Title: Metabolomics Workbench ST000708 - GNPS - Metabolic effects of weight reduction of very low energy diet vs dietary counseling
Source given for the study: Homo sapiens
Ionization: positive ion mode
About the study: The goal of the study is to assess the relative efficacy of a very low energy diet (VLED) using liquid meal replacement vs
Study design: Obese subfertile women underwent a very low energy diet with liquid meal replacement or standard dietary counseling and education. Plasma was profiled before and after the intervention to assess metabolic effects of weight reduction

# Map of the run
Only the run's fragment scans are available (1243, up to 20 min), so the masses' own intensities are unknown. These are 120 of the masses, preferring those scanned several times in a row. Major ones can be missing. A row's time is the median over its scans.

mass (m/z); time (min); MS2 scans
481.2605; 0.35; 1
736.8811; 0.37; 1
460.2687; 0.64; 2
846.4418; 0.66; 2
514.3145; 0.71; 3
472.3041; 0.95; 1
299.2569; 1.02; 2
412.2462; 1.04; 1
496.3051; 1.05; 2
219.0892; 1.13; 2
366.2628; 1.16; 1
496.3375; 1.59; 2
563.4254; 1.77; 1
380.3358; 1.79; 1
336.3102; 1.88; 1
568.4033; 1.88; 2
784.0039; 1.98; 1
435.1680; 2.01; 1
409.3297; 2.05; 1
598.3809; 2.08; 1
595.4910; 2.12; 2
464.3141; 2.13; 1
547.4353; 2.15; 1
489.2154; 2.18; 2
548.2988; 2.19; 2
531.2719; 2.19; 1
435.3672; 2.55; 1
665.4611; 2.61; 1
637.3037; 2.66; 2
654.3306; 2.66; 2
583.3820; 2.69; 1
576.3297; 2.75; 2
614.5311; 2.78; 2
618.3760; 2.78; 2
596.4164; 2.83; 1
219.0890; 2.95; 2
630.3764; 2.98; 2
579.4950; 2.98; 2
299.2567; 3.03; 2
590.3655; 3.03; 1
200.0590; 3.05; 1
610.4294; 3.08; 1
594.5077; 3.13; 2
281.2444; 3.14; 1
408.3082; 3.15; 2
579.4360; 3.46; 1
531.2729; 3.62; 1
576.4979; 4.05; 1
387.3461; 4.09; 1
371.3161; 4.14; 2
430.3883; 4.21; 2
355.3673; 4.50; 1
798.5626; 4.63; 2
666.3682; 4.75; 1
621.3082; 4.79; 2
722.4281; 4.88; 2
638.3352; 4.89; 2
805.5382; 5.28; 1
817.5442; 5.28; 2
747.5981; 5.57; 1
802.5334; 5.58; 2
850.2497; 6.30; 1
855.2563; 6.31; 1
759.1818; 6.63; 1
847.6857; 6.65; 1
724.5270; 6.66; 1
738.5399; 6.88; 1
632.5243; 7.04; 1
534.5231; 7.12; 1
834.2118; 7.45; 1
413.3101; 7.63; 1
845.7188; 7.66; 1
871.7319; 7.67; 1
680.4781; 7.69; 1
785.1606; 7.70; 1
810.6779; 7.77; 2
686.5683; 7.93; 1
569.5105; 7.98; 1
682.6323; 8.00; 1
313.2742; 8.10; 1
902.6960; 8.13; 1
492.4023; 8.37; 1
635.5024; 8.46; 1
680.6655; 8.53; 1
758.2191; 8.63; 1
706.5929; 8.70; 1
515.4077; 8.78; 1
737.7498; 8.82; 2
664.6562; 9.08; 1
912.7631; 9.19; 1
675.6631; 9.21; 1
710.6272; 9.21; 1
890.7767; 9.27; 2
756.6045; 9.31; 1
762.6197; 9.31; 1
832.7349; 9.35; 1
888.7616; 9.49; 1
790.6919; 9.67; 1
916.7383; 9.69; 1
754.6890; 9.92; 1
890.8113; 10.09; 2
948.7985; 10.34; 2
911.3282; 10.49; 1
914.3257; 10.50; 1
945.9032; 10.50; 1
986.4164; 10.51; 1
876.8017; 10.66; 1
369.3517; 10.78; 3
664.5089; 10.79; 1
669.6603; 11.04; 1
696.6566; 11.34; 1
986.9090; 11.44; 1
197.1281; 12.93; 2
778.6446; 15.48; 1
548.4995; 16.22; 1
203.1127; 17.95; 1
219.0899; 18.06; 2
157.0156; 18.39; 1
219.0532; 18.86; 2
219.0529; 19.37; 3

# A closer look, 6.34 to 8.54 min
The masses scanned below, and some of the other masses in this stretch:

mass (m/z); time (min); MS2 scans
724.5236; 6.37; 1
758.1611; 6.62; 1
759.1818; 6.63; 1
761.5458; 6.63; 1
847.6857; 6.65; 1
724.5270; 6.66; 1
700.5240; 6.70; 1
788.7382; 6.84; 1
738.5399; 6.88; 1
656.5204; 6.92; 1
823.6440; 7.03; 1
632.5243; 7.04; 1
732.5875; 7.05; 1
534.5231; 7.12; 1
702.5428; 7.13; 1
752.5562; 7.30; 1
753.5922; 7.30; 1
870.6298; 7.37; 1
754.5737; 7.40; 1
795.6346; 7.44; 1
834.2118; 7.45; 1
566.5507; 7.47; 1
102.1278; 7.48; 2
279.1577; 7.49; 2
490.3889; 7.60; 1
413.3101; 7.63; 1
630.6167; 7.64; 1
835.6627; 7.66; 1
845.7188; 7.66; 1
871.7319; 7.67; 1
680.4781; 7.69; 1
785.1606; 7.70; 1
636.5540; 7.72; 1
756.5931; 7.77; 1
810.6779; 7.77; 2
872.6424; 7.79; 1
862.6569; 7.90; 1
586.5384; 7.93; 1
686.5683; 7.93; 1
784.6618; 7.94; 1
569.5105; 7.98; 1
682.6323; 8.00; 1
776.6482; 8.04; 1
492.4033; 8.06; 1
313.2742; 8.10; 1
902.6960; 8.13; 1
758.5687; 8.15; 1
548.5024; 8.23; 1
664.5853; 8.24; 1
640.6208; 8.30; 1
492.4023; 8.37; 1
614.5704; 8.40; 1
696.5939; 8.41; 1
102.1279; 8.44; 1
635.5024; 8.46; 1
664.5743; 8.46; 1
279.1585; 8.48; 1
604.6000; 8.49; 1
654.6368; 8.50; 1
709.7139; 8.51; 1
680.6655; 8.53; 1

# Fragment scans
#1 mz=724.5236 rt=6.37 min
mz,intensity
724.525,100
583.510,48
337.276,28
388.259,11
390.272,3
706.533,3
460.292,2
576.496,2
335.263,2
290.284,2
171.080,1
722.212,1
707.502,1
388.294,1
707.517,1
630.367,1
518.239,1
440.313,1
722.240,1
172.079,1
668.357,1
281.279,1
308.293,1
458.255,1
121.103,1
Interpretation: Ion C41H75NO7P+, likely [M+H]+ of C41H74NO7P; structure open. A better scan would help confirm this. (p = 0.72).
Peaks:
- 724.525 precursor
- 583.510 C39H67O3+
- 388.259 C20H39NO4P+

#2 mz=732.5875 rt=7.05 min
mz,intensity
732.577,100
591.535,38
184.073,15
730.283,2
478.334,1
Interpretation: Ion C41H83NO7P+, likely [M+H]+ of C41H82NO7P; structure open. (p = 0.87). Class: Glycerophospholipids.
Peaks:
- 591.535 C38H71O4+
- 184.073 C5H15NO4P+

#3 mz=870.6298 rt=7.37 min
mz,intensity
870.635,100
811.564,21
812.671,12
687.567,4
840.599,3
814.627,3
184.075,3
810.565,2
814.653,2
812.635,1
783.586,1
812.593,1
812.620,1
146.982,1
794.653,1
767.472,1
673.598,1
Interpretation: Ion C50H90NNaO7P+, likely [M+Na]+ of C50H90NO7P; structure open. (p = 0.90). Class: Glycerophospholipids.
Peaks:
- 870.635 precursor
- 840.599 C49H86NaO7P+•
- 811.564 C47H81NaO7P+ (loss of C3H9N)
- 184.075 C12H10NO+

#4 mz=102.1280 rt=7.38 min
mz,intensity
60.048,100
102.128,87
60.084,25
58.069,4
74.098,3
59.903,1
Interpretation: Best ion formula, uncertain: C6H16N+. Much of the strong signal is not assigned to this ion.

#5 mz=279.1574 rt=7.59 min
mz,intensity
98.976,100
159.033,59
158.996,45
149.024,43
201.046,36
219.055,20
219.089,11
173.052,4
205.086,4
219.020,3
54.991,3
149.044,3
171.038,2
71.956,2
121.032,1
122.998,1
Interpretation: Probably not a sample metabolite as such: calcium adduct ion, CaC10H27N2O4+. (p = 0.73)

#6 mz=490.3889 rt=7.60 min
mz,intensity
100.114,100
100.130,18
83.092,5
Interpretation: Ion formula C30H52NO4+; adduct and structure open. A better scan would help confirm this.

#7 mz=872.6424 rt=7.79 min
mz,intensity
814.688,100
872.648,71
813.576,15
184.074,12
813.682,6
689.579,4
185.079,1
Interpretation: Ion formula C50H92NNaO7P+; adduct and structure open.

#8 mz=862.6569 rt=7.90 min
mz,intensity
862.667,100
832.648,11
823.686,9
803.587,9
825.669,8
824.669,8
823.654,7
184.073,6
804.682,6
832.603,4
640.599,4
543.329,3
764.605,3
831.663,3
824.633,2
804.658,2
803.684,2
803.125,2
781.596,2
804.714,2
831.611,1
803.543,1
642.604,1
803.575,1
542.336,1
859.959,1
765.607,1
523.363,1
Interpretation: Precursor loses CH2O to 832.648, C3H9N to 803.587. No confident formula. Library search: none.

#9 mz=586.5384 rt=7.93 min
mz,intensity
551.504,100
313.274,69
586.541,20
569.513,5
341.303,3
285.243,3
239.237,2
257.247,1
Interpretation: Fragments are those of a diacylglycerol. Mass fits DG 16:0_16:0, C35H68O5, as [M+NH4]+. Branching and the place of the chain on the backbone are not determined.
Peaks:
- 586.541 precursor
- 569.513 C35H69O5+ (loss of NH3)
- 551.504 C35H67O4+ (loss of H2O + NH3)
- 313.274 C19H37O3+

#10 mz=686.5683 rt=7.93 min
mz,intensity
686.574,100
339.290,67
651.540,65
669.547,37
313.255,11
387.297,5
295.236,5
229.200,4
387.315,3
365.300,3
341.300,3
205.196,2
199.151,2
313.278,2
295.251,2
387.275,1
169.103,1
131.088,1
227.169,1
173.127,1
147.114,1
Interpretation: Best ion formula, uncertain: C43H76NO5+.
Peaks:
- 686.574 precursor
- 669.547 C43H73O5+ (loss of NH3)
- 651.540 C43H71O4+ (loss of H2O + NH3)
- 339.290 C21H39O3+

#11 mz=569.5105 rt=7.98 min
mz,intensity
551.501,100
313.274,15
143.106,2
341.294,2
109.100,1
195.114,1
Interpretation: Elutes with scan 9, and the two masses fit one molecule, C35H68O5, as [M+NH4]+ there and [M+H]+ here. That would make the ion C35H69O5+.
Peaks:
- 551.501 C35H67O4+ (loss of H2O)
- 313.274 C19H37O3+

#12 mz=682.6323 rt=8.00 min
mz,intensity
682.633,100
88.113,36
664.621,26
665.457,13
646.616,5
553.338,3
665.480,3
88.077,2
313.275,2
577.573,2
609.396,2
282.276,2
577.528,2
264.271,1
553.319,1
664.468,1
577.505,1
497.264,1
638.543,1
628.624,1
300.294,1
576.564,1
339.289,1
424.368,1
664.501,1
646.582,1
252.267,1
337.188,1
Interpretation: Ion C42H84NO5+, likely [M+H]+ of C42H83NO5; structure open. (p = 0.95). Class: Sphingolipids.
Peaks:
- 682.633 precursor
- 664.621 C42H82NO4+ (loss of H2O)
- 646.616 C42H80NO3+ (loss of 2 H2O)
- 313.275 C19H37O3+
- 88.113 C5H14N+

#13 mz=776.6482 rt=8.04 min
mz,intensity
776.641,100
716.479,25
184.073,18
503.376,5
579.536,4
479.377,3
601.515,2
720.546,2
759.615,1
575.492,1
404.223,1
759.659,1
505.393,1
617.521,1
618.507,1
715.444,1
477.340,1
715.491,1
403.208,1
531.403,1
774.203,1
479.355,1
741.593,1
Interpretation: Lipid: PC O-36:0 (C44H90NO7P, [M+H]+).
Peaks:
- 579.536 C37H71O4+
- 184.073 C5H15NO4P+

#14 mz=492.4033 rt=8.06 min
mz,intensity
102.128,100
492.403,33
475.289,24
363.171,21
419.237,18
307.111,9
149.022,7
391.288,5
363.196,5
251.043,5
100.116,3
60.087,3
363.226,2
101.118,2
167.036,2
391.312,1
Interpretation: Best ion formula, uncertain: C30H54NO4+. This spectrum alone may not be enough to confirm it. (p = 0.71)

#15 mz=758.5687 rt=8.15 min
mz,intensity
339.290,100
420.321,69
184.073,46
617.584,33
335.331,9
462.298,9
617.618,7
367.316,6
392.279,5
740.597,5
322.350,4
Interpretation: Likely the lipid PC 34:2 (C42H80NO8P, [M+H]+). (p = 0.85).
Peaks:
- 617.584 C41H77O3+
- 462.298 C23H45NO6P+
- 392.279 C23H38NO4+
- 339.290 C21H39O3+
- 335.331 C23H43O+
- 184.073 C5H15NO4P+

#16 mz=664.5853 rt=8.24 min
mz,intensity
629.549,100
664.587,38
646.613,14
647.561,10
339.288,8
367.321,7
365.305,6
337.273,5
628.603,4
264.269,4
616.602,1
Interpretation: Ion C41H78NO5+, likely [M+NH4]+ of C41H74O5; structure open. (p = 0.98). Class: Glycerolipids.
Peaks:
- 664.587 precursor
- 647.561 C41H75O5+ (loss of NH3)
- 629.549 C41H73O4+ (loss of H2O + NH3)
- 367.321 C23H43O3+
- 365.305 C23H41O3+
- 339.288 C21H39O3+
- 337.273 C21H37O3+

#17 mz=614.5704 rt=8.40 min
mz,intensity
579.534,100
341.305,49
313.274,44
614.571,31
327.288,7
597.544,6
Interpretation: DG 16:0_18:0, C37H72O5, [M+NH4]+; diacylglycerol by its class-specific fragments.
Peaks:
- 614.571 precursor
- 597.544 C37H73O5+ (loss of NH3)
- 579.534 C37H71O4+ (loss of H2O + NH3)
- 341.305 C21H41O3+
- 327.288 C20H39O3+
- 313.274 C19H37O3+

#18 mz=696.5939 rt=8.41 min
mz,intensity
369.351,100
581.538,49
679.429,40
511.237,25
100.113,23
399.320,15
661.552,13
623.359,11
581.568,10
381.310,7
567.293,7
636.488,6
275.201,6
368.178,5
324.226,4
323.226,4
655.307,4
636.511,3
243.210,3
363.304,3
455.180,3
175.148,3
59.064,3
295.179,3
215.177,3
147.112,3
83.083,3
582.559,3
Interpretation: Best ion formula, uncertain: C45H78NO4+. This spectrum alone may not be enough to confirm it. (p = 0.62).
Peaks:
- 581.568 C41H73O+
- 369.351 C27H45+
- 275.201 C18H27O2+

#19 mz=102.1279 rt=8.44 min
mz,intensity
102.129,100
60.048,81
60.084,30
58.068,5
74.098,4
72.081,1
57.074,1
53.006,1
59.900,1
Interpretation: Best ion formula, uncertain: C6H16N+.

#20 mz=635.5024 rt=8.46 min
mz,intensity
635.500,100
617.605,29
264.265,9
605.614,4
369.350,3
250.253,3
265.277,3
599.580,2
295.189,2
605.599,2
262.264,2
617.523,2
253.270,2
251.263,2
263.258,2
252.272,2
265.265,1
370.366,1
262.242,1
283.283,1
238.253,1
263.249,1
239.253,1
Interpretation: Appears at about the same time as scan 17, and the two masses fit one molecule, C37H72O5, as [M+NH4]+ there and [M+K]+ here. So this ion is probably C37H72KO5+.

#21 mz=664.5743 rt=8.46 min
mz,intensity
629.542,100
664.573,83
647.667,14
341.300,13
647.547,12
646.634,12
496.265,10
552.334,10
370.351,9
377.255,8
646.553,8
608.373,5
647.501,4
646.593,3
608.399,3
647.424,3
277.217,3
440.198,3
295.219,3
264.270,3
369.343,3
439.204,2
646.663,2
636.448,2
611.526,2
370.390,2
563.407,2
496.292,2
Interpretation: Precursor loses NH3 to 647.547, H2O + NH3 to 629.542. No confident formula. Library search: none.

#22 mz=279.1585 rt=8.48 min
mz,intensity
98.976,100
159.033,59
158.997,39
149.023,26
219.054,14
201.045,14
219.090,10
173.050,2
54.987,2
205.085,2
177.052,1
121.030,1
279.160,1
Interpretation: Probably not a sample metabolite as such: calcium adduct ion, CaC10H27N2O4+. (p = 0.73)

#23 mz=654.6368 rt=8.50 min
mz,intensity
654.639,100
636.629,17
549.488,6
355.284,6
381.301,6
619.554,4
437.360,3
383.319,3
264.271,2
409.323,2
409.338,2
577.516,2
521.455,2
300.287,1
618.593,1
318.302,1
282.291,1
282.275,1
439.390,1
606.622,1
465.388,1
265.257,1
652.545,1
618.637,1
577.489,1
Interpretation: A weak lead: Cer 41:0;O3, C41H83NO4, [M+H]+.

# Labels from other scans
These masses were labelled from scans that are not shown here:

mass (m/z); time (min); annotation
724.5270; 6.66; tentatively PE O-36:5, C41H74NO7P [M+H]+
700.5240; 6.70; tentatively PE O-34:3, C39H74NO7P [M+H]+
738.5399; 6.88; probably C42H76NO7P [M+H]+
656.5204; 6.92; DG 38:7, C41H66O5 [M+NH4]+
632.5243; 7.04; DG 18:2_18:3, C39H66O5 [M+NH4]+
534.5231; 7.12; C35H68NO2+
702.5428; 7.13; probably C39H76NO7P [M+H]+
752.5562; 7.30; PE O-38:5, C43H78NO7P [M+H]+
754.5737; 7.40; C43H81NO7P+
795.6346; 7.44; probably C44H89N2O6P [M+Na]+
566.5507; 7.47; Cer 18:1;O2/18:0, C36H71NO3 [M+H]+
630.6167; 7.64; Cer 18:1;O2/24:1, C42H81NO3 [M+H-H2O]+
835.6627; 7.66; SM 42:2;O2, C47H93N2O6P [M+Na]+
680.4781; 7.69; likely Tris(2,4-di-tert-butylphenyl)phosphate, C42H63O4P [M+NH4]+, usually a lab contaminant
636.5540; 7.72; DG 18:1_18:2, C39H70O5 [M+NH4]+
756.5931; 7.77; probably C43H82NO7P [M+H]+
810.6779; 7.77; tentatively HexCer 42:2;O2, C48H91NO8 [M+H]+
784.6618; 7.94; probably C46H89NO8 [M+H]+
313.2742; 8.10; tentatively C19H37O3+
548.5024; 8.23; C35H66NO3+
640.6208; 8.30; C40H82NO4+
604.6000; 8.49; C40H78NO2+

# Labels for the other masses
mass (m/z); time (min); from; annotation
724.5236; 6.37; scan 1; probably C41H74NO7P [M+H]+
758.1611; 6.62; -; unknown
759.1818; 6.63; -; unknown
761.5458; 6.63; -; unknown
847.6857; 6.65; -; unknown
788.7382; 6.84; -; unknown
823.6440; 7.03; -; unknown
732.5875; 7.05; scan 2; probably C41H82NO7P [M+H]+
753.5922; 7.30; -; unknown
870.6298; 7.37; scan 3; probably C50H90NO7P [M+Na]+
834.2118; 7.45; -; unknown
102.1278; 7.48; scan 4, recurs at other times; tentatively C6H16N+ (the spectrum may be mixed) (perhaps background, or a peak's tail)
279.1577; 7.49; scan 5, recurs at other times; probably a calcium adduct ion (perhaps background, or a peak's tail)
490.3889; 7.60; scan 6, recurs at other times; probably C30H52NO4+ (perhaps background, or a peak's tail)
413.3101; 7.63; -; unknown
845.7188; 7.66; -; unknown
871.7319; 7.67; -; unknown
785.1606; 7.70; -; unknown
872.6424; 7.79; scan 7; probably C50H92NNaO7P+
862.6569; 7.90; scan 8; unknown
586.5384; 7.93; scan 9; DG 16:0_16:0, C35H68O5 [M+NH4]+
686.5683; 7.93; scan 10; tentatively C43H76NO5+
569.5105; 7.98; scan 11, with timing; probably [M+H]+ of the molecule that gives 586.5384 (DG 16:0_16:0)
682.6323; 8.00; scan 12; probably C42H83NO5 [M+H]+
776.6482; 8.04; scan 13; PC O-36:0, C44H90NO7P [M+H]+
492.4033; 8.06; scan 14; tentatively C30H54NO4+
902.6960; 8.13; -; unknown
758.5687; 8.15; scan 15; likely PC 34:2, C42H80NO8P [M+H]+
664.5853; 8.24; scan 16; probably C41H74O5 [M+NH4]+
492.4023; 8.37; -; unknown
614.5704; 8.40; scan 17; DG 16:0_18:0, C37H72O5 [M+NH4]+
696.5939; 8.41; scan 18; tentatively C45H78NO4+
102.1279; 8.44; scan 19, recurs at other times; tentatively C6H16N+ (perhaps background, or a peak's tail)
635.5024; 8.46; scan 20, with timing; probably [M+K]+ of the molecule that gives 614.5704 (DG 16:0_18:0)
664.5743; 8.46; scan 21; unknown
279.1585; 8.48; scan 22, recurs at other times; probably a calcium adduct ion (perhaps background, or a peak's tail)
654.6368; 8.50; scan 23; tentatively Cer 41:0;O3, C41H83NO4 [M+H]+
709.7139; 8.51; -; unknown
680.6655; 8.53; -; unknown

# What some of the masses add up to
- At 7.93 min, 2 masses probably come from one molecule, DG 16:0_16:0 (C35H68O5): 586.5384 [M+NH4]+ and 569.5105 [M+H]+.
- At 8.40 min, 2 masses probably come from one molecule, DG 16:0_18:0 (C37H72O5): 614.5704 [M+NH4]+ and 635.5024 [M+K]+.